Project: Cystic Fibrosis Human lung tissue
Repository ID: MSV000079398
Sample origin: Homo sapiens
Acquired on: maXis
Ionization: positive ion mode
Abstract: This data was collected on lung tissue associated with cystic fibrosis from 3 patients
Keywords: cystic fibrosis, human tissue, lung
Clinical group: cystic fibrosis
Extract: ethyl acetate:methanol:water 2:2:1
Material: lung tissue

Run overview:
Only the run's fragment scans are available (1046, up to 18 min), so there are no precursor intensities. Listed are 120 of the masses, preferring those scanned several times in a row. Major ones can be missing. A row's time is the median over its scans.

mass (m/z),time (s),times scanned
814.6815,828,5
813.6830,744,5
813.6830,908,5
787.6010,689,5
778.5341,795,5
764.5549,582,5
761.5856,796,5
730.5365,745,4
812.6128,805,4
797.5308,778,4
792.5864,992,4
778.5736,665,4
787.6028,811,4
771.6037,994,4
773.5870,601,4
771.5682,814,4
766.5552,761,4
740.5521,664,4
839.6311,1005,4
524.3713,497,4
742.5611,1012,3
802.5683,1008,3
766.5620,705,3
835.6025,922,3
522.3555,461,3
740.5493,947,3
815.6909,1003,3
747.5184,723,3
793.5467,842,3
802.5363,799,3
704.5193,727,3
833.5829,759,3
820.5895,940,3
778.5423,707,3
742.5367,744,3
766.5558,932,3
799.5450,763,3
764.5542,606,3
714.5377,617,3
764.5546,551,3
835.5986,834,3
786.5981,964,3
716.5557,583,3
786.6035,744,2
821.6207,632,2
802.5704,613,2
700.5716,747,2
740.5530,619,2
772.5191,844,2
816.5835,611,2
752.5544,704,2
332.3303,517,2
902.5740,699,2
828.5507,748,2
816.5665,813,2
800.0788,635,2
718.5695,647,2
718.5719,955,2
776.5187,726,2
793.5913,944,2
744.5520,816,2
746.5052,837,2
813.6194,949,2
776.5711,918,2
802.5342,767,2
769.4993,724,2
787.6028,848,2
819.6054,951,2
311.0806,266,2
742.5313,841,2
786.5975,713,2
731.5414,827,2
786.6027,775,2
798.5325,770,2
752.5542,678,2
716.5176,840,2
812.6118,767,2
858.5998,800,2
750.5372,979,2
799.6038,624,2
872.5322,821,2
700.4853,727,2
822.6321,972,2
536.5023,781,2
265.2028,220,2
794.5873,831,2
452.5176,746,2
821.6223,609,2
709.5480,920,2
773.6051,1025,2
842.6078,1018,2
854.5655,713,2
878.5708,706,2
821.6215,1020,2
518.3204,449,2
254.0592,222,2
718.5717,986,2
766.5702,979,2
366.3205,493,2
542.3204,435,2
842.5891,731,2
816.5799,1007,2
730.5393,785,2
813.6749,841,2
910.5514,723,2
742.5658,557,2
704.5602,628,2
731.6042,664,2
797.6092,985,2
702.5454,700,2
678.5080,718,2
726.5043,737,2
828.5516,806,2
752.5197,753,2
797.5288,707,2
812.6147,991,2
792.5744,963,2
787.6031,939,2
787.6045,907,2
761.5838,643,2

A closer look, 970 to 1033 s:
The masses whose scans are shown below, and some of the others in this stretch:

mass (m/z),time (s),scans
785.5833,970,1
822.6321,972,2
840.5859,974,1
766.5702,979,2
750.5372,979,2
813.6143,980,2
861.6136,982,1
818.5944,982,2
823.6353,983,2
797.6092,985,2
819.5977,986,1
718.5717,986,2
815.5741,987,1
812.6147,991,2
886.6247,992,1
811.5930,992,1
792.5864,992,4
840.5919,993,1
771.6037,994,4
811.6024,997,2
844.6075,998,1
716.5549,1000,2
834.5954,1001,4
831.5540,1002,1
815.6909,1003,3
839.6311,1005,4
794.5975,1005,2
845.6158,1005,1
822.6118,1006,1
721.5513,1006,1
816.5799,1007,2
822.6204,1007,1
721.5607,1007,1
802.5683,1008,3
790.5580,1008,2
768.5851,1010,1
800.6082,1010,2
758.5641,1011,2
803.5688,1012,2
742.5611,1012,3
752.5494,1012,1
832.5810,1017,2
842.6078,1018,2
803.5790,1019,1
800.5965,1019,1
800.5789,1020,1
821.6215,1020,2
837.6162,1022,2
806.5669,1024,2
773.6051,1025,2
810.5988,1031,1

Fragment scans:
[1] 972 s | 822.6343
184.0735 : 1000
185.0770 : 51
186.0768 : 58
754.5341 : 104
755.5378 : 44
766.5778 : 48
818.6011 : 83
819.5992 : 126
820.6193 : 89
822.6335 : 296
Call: Lipid: PC O-40:5 (C48H88NO7P, [M+H]+). Sum composition; the individual chains are not resolved.
Fragment ions: 766.5778 C44H81NO7P+ loss of C4H8 | 822.6335 C48H89NO7P+ (precursor)

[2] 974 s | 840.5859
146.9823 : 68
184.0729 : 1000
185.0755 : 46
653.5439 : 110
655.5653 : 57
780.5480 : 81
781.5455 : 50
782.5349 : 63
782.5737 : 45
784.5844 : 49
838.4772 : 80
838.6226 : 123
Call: Ion formula probably C50H83NO7P+.
Fragment ions: 655.5653 C43H75O4+ | 781.5455 C48H78O6P+ loss of C2H5NO

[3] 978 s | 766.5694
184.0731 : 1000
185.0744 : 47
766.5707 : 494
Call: Lipid: PC O-36:5 (C44H80NO7P, [M+H]+). Only the total of carbons and double bonds is known.

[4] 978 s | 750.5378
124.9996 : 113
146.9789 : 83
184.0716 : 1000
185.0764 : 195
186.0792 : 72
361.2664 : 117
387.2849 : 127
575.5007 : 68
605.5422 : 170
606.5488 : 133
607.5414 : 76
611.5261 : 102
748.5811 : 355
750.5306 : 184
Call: Ion formula probably C43H77NO7P+. This scan alone may not settle the call.
Fragment ions: 575.5007 C37H67O4+ | 607.5414 C42H71O2+

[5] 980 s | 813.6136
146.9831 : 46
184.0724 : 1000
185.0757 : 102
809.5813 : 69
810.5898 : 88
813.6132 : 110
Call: Likely formula C45H82NO8P ([M+NH4]+, ion C45H86N2O8P+).

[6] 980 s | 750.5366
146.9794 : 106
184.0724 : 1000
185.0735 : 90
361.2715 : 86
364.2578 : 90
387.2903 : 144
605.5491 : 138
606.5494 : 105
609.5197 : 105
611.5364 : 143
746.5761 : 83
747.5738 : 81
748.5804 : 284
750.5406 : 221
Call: Ion formula probably C43H77NO7P+. This scan alone may not settle the call.
Fragment ions: 361.2715 C23H37O3+ | 364.2578 C18H39NO4P+ | 387.2903 C25H39O3+ | 605.5491 C39H73O4+ | 611.5364 C41H71O3+ | 750.5406 C43H77NO7P+ (precursor)

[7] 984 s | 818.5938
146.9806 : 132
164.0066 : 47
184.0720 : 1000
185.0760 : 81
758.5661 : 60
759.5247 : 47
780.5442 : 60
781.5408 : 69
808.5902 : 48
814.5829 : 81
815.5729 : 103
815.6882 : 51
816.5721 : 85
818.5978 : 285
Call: Probably PC 36:2;O2, C44H84NO10P, as [M+H]+.
Fragment ions: 758.5661 C42H81NO8P+ loss of C2H4O2 | 818.5978 C44H85NO10P+ (precursor)

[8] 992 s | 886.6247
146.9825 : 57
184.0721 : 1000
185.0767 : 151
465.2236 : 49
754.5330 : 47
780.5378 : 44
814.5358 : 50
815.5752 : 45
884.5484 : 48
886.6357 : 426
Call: Likely formula C52H88NO8P ([M+H]+, ion C52H89NO8P+). Class: Glycerophospholipids.
Fragment ions: 814.5358 C47H77NO8P+ loss of C5H12 | 815.5752 C52H80O5P+ | 886.6357 C52H89NO8P+ (precursor)

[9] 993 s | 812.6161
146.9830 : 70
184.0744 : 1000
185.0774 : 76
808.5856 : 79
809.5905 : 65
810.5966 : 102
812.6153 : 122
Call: Likely formula C46H86NO8P ([M+H]+, ion C46H87NO8P+). Class: Glycerophospholipids.

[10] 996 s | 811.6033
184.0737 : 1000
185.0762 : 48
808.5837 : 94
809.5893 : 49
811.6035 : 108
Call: Probably PC 38:4, C46H84NO8P, as [M+H]+. What was isolated is the M+1 isotope of that ion.

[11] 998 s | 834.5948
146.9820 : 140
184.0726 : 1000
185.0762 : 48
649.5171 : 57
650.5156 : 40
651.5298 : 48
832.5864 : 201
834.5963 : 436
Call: Ion formula probably C46H86NNaO8P+. This ion alone may not settle the call.

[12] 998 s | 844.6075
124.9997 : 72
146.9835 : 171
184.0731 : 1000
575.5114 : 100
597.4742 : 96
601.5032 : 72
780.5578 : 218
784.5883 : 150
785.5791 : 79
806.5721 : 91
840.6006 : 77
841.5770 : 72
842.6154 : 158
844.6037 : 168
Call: Probably PC 38:3;O2, C46H86NO10P, as [M+H]+.
Fragment ions: 597.4742 C35H65O7+ | 601.5032 C35H69O7+ | 844.6037 C46H87NO10P+ (precursor)

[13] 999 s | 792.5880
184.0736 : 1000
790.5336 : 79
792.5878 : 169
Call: Likely formula C46H82NO7P ([M+H]+, ion C46H83NO7P+). Class: Glycerophospholipids.

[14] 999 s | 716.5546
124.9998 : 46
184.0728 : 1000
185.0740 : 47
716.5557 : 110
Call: Lipid: PC O-32:2 (C40H78NO7P, [M+H]+).

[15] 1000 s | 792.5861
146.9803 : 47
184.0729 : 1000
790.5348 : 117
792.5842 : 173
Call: Probably PC O-38:6, C46H82NO7P, as [M+H]+.

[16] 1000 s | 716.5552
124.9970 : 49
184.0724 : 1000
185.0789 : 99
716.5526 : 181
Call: Ion formula C40H79NO7P+; adduct and structure open. Class: Glycerophospholipids.

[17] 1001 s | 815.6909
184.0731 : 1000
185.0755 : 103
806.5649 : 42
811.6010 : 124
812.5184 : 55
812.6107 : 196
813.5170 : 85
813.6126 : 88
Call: Tentatively the lipid SM 42:2;O2 (C47H93N2O6P, [M+H]+). What was isolated is the M+2 isotope of that ion.

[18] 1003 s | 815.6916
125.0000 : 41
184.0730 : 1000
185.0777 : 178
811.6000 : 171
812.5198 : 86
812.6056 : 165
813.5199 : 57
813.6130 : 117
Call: Tentatively the lipid SM 42:2;O2 (C47H93N2O6P, [M+H]+). What was isolated is the M+2 isotope of that ion.

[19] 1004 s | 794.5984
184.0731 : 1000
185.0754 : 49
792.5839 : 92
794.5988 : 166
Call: Likely formula C46H84NO7P ([M+H]+, ion C46H85NO7P+). Class: Glycerophospholipids.

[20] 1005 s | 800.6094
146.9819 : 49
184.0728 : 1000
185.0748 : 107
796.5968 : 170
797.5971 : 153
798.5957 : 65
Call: Likely formula C45H86NO8P ([M+H]+, ion C45H87NO8P+). Class: Glycerophospholipids.

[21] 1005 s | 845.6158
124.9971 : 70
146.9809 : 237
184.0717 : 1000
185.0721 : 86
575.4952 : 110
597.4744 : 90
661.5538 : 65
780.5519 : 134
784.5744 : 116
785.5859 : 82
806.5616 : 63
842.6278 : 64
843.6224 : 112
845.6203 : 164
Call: Tentatively the lipid SM 44:8;O3 (C49H85N2O7P, [M+H]+).
Fragment ions: 785.5859 C48H82O6P+ loss of CH4N2O | 845.6203 C49H86N2O7P+ (precursor)

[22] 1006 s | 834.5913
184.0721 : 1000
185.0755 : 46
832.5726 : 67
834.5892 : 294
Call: Lipid PC 40:6 (C48H84NO8P, [M+H]+); chains and positions are not fixed.

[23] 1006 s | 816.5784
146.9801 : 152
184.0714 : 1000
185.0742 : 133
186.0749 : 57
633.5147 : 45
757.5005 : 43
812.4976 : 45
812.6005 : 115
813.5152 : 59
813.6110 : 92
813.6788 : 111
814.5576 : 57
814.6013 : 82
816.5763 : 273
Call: Tentatively the lipid PC 36:3;O2 (C44H82NO10P, [M+H]+).
Fragment ions: 757.5005 C41H74O10P+ loss of C3H9N | 816.5763 C44H83NO10P+ (precursor)

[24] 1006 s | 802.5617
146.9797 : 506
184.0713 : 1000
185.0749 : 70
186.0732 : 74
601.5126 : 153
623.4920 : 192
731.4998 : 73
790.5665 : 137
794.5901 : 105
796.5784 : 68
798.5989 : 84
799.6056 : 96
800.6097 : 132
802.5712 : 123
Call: Ion formula probably C43H81NO10P+.
Fragment ions: 731.4998 C43H72O7P+

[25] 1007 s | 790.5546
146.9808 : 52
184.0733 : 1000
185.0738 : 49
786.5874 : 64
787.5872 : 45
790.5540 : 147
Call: Likely formula C42H80NO10P ([M+H]+, ion C42H81NO10P+). Class: Glycerophospholipids.

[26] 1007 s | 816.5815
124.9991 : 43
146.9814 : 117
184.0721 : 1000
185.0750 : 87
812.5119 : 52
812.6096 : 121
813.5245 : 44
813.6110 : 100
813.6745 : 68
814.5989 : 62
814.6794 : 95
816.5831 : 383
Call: Ion formula probably C46H84NNaO7P+. Class: Glycerophospholipids. This ion alone may not settle the call.

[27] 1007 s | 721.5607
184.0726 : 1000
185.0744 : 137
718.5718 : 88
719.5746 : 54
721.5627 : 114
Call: Ion formula probably C39H79NO8P+. What was isolated is the M+1 isotope of that ion.

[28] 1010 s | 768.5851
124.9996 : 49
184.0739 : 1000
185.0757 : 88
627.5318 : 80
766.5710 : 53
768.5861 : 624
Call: Lipid: PC O-36:4 (C44H82NO7P, [M+H]+).
Fragment ions: 627.5318 C41H71O4+ | 768.5861 C44H83NO7P+ (precursor)

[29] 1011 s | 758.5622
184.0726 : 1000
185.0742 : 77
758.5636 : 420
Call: Probably PC 34:2, C42H80NO8P, as [M+H]+. This scan alone may not settle the call.

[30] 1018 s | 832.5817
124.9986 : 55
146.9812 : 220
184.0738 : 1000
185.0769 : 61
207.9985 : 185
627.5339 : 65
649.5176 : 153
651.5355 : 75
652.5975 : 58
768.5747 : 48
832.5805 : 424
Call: Ion formula probably C46H84NNaO8P+. Class: Glycerophospholipids.

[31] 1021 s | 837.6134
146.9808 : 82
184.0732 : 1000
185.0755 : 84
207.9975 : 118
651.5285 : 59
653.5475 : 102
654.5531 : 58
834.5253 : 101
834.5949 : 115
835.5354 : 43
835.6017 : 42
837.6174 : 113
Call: Ion formula probably C47H86N2O8P+. This ion alone may not settle the call.

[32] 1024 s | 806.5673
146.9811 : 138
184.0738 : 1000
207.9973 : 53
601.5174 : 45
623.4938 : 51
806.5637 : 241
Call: Likely formula C46H80NO8P ([M+H]+, ion C46H81NO8P+). Class: Glycerophospholipids.
Fragment ions: 601.5174 C39H69O4+ | 806.5637 C46H81NO8P+ (precursor)

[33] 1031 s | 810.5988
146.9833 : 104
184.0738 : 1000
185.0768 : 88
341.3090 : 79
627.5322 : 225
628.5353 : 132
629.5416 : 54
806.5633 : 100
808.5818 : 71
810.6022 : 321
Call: Likely formula C46H84NO8P ([M+H]+, ion C46H85NO8P+).
Fragment ions: 627.5322 C41H71O4+ | 810.6022 C46H85NO8P+ (precursor)

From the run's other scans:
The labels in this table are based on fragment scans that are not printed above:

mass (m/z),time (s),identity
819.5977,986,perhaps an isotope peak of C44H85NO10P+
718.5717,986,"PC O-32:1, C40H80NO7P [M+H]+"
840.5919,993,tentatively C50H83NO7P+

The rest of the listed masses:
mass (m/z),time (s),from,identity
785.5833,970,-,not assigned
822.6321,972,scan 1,"PC O-40:5, C48H88NO7P [M+H]+"
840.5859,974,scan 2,tentatively C50H83NO7P+
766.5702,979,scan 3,"PC O-36:5, C44H80NO7P [M+H]+"
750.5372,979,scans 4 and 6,tentatively C43H77NO7P+
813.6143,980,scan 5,probably C45H82NO8P [M+NH4]+
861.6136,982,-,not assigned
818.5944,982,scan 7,"likely PC 36:2;O2, C44H84NO10P [M+H]+"
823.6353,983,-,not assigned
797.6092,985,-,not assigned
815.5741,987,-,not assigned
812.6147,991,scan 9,probably C46H86NO8P [M+H]+
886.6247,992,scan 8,probably C52H88NO8P [M+H]+
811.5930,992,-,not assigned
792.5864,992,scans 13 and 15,"likely PC O-38:6, C46H82NO7P [M+H]+"
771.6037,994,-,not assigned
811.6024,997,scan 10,perhaps an isotope peak of C46H85NO8P+
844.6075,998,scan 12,"likely PC 38:3;O2, C46H86NO10P [M+H]+"
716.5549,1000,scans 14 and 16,"PC O-32:2, C40H78NO7P [M+H]+"
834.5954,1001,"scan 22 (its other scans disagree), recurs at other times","PC 40:6, C48H84NO8P [M+H]+ (perhaps background, or a peak's tail)"
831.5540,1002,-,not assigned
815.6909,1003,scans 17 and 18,perhaps an isotope peak of C47H94N2O6P+
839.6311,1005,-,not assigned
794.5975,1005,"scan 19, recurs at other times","probably C46H84NO7P [M+H]+ (perhaps background, or a peak's tail)"
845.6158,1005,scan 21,"tentatively SM 44:8;O3, C49H85N2O7P [M+H]+"
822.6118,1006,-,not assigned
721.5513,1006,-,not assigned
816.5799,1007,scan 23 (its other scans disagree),"tentatively PC 36:3;O2, C44H82NO10P [M+H]+"
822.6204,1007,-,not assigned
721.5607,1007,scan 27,perhaps an isotope peak of C39H79NO8P+
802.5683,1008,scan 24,tentatively C43H81NO10P+
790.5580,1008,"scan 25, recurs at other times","probably C42H80NO10P [M+H]+ (perhaps background, or a peak's tail)"
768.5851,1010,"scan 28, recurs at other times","PC O-36:4, C44H82NO7P [M+H]+ (perhaps background, or a peak's tail)"
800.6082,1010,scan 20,probably C45H86NO8P [M+H]+
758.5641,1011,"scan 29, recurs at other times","likely PC 34:2, C42H80NO8P [M+H]+ (perhaps background, or a peak's tail)"
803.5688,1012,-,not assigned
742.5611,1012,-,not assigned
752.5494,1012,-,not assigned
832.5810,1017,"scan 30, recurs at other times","tentatively C46H84NNaO8P+ (perhaps background, or a peak's tail)"
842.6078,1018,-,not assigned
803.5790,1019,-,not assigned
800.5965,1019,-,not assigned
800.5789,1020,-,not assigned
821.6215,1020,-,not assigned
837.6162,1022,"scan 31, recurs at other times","tentatively C47H86N2O8P+ (perhaps background, or a peak's tail)"
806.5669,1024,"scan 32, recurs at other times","probably C46H80NO8P [M+H]+ (perhaps background, or a peak's tail)"
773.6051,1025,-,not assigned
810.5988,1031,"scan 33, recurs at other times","probably C46H84NO8P [M+H]+ (perhaps background, or a peak's tail)"